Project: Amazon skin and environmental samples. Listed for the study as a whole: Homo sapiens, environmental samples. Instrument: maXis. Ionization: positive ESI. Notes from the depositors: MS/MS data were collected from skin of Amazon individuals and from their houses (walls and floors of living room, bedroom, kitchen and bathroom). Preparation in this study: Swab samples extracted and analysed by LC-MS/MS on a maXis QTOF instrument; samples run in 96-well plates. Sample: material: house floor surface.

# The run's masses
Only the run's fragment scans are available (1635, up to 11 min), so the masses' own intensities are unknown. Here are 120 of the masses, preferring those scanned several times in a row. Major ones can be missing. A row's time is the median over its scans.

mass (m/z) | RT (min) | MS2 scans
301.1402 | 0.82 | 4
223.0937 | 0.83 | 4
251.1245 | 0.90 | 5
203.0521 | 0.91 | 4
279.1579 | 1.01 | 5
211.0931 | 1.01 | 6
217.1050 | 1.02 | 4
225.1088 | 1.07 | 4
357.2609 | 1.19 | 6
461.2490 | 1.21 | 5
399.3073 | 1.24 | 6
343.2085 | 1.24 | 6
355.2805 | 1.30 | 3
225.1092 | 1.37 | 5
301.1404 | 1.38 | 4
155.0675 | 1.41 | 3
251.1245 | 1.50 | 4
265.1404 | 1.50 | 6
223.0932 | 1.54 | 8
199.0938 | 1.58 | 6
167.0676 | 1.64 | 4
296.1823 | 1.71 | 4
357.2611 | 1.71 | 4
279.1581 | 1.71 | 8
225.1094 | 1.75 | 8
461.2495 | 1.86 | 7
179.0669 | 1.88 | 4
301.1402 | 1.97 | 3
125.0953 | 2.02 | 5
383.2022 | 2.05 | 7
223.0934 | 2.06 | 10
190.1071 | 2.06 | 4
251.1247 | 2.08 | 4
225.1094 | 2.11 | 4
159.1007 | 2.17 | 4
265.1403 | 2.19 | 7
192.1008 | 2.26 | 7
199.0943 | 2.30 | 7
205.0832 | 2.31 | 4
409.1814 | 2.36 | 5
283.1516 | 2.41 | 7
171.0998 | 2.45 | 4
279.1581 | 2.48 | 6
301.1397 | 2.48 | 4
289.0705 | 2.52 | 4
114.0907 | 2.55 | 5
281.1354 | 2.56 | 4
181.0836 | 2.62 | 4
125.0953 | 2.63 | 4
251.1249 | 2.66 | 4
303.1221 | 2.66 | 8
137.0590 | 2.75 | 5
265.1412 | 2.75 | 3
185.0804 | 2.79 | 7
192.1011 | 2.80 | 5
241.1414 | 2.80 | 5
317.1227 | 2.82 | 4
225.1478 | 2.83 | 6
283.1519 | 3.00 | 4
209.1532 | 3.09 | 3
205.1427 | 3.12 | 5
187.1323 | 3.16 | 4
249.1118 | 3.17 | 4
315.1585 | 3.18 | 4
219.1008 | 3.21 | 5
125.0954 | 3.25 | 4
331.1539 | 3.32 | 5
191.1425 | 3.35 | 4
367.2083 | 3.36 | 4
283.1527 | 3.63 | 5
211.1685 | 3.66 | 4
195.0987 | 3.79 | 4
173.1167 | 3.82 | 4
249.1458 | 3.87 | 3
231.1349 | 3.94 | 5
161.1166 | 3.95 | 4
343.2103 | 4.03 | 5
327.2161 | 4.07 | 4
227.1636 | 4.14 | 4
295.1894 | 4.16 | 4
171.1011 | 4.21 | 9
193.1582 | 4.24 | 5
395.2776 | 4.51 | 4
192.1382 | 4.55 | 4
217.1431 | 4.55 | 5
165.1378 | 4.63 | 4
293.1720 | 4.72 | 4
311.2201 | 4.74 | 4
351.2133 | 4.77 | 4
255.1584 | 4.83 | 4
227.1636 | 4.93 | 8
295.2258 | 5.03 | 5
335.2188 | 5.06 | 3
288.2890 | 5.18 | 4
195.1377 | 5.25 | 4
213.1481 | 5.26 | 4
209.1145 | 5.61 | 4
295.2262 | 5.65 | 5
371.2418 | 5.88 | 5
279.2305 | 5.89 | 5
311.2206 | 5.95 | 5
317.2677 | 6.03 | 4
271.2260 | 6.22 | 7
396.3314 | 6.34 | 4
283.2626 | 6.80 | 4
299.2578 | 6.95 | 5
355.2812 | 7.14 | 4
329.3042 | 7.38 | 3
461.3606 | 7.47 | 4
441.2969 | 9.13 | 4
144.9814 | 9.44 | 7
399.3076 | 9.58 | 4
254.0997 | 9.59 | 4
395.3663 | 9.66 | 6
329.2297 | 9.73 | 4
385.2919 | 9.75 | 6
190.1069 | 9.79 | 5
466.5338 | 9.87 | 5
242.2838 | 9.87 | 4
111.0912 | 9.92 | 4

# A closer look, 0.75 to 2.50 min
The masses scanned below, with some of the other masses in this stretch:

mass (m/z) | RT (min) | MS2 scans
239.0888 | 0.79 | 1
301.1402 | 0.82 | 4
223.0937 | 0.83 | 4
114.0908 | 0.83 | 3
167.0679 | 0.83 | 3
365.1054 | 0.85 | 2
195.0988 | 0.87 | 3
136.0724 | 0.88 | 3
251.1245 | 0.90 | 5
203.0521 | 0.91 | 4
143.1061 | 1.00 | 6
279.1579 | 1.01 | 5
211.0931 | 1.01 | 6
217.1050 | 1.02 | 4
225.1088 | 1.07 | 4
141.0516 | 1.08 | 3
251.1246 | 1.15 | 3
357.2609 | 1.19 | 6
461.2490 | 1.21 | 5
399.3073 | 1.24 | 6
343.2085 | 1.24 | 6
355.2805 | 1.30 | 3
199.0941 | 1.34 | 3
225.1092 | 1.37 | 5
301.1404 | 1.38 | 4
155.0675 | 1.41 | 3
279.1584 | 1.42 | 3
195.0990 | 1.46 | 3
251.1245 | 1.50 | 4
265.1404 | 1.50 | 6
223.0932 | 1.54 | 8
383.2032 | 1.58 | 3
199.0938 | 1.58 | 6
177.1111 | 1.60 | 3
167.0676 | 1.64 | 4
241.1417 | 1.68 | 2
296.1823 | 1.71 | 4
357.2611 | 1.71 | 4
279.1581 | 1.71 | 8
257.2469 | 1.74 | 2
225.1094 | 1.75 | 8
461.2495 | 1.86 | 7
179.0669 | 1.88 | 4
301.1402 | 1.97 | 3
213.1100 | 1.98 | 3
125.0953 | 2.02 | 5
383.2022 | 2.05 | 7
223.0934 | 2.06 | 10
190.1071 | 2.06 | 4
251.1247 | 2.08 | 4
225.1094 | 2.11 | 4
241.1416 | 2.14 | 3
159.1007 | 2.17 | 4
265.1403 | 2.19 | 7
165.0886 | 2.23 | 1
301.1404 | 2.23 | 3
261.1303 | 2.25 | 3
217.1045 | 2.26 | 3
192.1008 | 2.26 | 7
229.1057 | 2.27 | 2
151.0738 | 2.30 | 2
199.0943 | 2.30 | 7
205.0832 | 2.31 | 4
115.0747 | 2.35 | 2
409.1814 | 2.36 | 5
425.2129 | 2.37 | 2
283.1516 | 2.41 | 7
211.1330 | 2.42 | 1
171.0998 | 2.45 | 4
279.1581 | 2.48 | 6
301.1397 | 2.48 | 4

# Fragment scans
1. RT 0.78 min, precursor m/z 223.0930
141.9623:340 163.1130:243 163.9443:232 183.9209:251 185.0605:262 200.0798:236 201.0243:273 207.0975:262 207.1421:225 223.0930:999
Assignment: Ion formula probably C10H16NaO4+. A better scan would help confirm this. Much of the strong signal is not assigned to this ion.

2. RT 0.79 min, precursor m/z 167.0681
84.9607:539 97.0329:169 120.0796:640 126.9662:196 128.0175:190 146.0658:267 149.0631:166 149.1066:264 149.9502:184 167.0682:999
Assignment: No confident formula. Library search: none.

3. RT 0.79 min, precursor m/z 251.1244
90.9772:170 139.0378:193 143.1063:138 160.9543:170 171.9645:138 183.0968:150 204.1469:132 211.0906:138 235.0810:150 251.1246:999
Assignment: Ion formula probably C12H20NaO4+. A better scan would help confirm this.

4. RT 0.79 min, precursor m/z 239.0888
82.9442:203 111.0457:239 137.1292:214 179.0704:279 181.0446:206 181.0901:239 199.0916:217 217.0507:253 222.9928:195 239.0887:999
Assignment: No confident formula. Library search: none.

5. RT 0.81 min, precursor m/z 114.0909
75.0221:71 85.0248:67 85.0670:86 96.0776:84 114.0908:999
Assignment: Ion formula probably C6H12NO+.

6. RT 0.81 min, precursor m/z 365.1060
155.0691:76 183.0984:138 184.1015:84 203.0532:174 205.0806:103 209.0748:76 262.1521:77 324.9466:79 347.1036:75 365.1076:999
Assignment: Ion formula probably C12H22NaO11+. This ion alone may not settle the call.

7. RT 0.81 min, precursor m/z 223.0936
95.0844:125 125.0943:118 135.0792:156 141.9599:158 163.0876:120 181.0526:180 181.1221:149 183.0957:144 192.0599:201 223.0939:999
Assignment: Ion formula probably C10H16NaO4+. A better scan would help confirm this.

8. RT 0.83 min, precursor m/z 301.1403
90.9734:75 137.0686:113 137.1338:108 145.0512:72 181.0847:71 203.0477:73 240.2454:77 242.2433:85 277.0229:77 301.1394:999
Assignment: Ion formula probably C16H22NaO4+. A better scan would help confirm this.

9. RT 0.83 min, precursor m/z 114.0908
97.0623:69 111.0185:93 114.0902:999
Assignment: Ion formula probably C6H12NO+. A better scan would help confirm this.

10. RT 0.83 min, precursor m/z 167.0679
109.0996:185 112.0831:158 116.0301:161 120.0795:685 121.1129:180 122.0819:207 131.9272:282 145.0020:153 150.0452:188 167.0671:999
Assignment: No confident formula. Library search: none.

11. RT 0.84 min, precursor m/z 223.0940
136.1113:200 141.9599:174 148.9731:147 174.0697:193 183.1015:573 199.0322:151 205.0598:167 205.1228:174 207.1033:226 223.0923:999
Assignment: No confident formula. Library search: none.

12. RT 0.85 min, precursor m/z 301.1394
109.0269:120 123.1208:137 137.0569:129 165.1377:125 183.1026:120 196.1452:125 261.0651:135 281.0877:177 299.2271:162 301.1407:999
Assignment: Ion formula probably C16H22NaO4+. A better scan would help confirm this.

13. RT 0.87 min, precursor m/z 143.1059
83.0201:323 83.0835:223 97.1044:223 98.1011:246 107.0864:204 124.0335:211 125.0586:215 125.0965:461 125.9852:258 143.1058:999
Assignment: Ion formula probably C8H15O2+. A better scan would help confirm this.

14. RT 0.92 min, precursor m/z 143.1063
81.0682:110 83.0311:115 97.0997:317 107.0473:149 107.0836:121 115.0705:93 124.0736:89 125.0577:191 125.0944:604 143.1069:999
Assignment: Ion formula C8H15O2+; adduct and structure open. A better scan would help confirm this.

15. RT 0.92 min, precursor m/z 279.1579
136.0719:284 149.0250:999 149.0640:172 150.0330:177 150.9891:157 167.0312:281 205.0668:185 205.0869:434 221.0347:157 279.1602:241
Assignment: Ion formula C16H23O4+; adduct and structure open. A better scan would help confirm this. Much of the strong signal is not assigned to this ion.

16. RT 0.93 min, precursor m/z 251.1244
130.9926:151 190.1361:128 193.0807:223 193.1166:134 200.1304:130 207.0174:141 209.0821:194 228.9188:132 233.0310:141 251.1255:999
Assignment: Ion formula probably C12H20NaO4+. A better scan would help confirm this. Much of the strong signal is not assigned to this ion.

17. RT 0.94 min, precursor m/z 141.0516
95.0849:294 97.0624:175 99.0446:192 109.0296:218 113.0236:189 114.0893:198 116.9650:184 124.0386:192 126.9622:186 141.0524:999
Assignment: Mass differences fit CO2 to 97.0624. No confident formula. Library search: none.

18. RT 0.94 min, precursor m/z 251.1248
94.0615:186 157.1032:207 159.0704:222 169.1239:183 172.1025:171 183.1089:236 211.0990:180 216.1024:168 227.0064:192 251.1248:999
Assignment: Ion formula probably C12H20NaO4+. A better scan would help confirm this. Much of the strong signal is not assigned to this ion.

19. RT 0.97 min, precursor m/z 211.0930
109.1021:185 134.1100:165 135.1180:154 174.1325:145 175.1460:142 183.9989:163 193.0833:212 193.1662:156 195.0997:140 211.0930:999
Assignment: Ion formula probably C9H16NaO4+. A better scan would help confirm this.

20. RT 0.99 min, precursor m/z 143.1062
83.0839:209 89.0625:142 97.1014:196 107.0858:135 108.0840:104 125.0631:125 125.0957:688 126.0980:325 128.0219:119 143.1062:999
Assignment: C8H15O2+; most likely C8H14O2 as [M+H]+. No structure assigned.

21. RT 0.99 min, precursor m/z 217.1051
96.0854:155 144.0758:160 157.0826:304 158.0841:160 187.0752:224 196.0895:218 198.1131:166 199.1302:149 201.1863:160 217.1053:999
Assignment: Mass differences fit C2H4O2 to 157.0826. By mass alone: 144.0758 C5H10N3O2+. No confident formula. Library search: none.

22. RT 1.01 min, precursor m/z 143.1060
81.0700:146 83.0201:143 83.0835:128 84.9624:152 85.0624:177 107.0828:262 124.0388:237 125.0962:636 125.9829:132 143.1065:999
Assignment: Ion formula probably C8H15O2+.

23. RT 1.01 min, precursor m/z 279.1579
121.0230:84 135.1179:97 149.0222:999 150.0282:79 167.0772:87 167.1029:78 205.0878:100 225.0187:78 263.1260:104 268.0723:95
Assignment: Ion formula C16H23O4+; adduct and structure open. A better scan would help confirm this.

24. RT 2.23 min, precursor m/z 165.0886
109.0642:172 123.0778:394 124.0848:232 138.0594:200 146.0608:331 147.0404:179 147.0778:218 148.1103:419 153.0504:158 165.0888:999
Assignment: Ion formula probably C8H14NaO2+. A better scan would help confirm this.

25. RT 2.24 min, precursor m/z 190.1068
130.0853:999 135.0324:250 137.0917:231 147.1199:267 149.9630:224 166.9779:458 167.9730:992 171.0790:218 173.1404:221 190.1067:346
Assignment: Ion formula C8H16NO4+; adduct and structure open. A better scan would help confirm this. Much of the strong signal is not assigned to this ion.

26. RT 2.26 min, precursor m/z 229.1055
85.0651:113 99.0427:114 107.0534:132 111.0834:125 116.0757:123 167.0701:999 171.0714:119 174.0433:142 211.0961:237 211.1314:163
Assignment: By mass alone: 85.0651 C5H9O+. No confident formula. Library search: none.

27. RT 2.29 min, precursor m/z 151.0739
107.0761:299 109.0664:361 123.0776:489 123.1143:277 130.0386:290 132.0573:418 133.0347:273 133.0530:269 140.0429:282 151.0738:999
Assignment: Mass differences fit CO to 123.0776. No confident formula. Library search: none.

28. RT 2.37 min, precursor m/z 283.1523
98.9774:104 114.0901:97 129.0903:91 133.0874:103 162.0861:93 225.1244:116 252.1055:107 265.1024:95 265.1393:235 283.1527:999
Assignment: Ion formula probably C15H23O5+. A better scan would help confirm this.

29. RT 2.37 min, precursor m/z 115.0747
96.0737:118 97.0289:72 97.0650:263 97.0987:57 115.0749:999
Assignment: C6H11O2+; most likely C6H10O2 as [M+H]+. No structure assigned. A better scan would help confirm this.
Possible structures for C6H10O2 [M+H]+ (probability): Gamma-Caprolactone, CCC1CCC(=O)O1 (23%); something else (77%)
Peaks: 115.0749 C6H11O2+ precursor; 97.0650 C6H9O+ (H2O lost)

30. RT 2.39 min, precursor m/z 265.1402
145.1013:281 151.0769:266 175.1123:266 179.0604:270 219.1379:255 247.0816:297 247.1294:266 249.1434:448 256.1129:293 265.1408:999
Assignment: Ion formula probably C13H22NaO4+. This ion alone may not settle the call. Much of the strong signal is not assigned to this ion.

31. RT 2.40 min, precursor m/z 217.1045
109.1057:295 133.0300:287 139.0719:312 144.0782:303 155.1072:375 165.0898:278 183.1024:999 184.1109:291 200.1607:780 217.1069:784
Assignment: No confident formula. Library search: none.

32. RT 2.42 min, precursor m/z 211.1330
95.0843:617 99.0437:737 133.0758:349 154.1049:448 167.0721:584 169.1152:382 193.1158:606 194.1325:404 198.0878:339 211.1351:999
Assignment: No confident formula. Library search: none.

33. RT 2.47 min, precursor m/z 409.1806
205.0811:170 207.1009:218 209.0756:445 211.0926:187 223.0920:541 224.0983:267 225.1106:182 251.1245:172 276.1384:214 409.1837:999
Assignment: No confident formula. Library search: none.

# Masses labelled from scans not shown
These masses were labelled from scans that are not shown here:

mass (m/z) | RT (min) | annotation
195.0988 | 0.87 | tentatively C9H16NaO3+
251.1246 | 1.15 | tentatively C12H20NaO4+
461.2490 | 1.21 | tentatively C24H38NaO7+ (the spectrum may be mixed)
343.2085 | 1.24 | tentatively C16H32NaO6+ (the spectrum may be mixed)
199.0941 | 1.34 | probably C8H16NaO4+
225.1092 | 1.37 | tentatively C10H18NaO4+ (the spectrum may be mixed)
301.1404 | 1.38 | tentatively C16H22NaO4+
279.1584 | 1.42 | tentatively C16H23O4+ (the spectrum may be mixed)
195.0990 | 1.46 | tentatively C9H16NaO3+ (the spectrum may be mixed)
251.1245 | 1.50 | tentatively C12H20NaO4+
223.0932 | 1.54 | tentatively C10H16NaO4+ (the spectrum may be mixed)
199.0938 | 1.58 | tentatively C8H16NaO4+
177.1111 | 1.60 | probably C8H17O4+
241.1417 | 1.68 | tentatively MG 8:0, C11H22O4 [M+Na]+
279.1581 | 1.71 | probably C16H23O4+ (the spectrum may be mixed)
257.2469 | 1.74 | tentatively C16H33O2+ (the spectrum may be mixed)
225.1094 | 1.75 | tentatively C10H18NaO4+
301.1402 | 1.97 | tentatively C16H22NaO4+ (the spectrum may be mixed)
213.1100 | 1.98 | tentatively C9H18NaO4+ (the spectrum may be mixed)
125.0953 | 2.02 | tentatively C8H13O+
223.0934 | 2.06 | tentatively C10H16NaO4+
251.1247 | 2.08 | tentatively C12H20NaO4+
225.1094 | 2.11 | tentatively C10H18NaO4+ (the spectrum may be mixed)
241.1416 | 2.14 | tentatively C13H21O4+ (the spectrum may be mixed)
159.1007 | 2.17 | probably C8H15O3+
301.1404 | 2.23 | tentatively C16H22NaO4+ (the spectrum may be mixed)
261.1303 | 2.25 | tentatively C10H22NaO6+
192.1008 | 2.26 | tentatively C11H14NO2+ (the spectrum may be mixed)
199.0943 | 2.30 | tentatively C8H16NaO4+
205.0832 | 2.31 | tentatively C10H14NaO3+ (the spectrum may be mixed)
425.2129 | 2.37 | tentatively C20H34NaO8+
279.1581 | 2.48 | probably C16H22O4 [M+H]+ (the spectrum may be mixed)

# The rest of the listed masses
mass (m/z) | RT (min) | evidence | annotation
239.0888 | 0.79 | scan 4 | unknown
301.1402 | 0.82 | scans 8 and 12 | tentatively C16H22NaO4+
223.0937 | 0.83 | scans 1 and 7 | tentatively C10H16NaO4+ (the spectrum may be mixed)
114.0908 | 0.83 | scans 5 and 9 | tentatively C6H12NO+
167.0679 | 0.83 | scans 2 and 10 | unknown
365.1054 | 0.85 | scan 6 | tentatively C12H22NaO11+
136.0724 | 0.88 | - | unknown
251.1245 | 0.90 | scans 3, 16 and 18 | tentatively C12H20NaO4+
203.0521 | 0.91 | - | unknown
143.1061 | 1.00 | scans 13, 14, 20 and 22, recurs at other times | probably C8H14O2 [M+H]+ (perhaps background, or a peak's tail)
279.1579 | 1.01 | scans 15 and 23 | probably C16H23O4+ (the spectrum may be mixed)
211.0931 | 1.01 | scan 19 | tentatively C9H16NaO4+
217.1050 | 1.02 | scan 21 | unknown
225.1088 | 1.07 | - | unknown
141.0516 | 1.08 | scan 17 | unknown
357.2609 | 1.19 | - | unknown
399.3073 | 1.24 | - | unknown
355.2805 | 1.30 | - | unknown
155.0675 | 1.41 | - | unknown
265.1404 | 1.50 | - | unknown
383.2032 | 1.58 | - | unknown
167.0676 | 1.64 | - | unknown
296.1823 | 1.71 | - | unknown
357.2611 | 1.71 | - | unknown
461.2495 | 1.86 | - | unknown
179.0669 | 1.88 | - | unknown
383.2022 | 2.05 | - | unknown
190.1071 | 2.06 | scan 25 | probably C8H16NO4+ (the spectrum may be mixed)
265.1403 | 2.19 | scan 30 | tentatively C13H22NaO4+ (the spectrum may be mixed)
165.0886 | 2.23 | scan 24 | tentatively C8H14NaO2+
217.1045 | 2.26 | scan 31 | unknown
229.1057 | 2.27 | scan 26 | unknown
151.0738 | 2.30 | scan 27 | unknown
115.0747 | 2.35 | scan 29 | probably C6H10O2 [M+H]+
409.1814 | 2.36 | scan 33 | unknown
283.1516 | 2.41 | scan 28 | tentatively C15H23O5+
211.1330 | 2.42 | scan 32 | unknown
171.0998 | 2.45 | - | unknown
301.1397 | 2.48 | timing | probably [M+Na]+ of the molecule that gives 279.1581 (C16H22O4)

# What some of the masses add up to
- At 2.48 min, 2 masses probably come from one molecule, C16H22O4: 279.1581 [M+H]+ and 301.1397 [M+Na]+.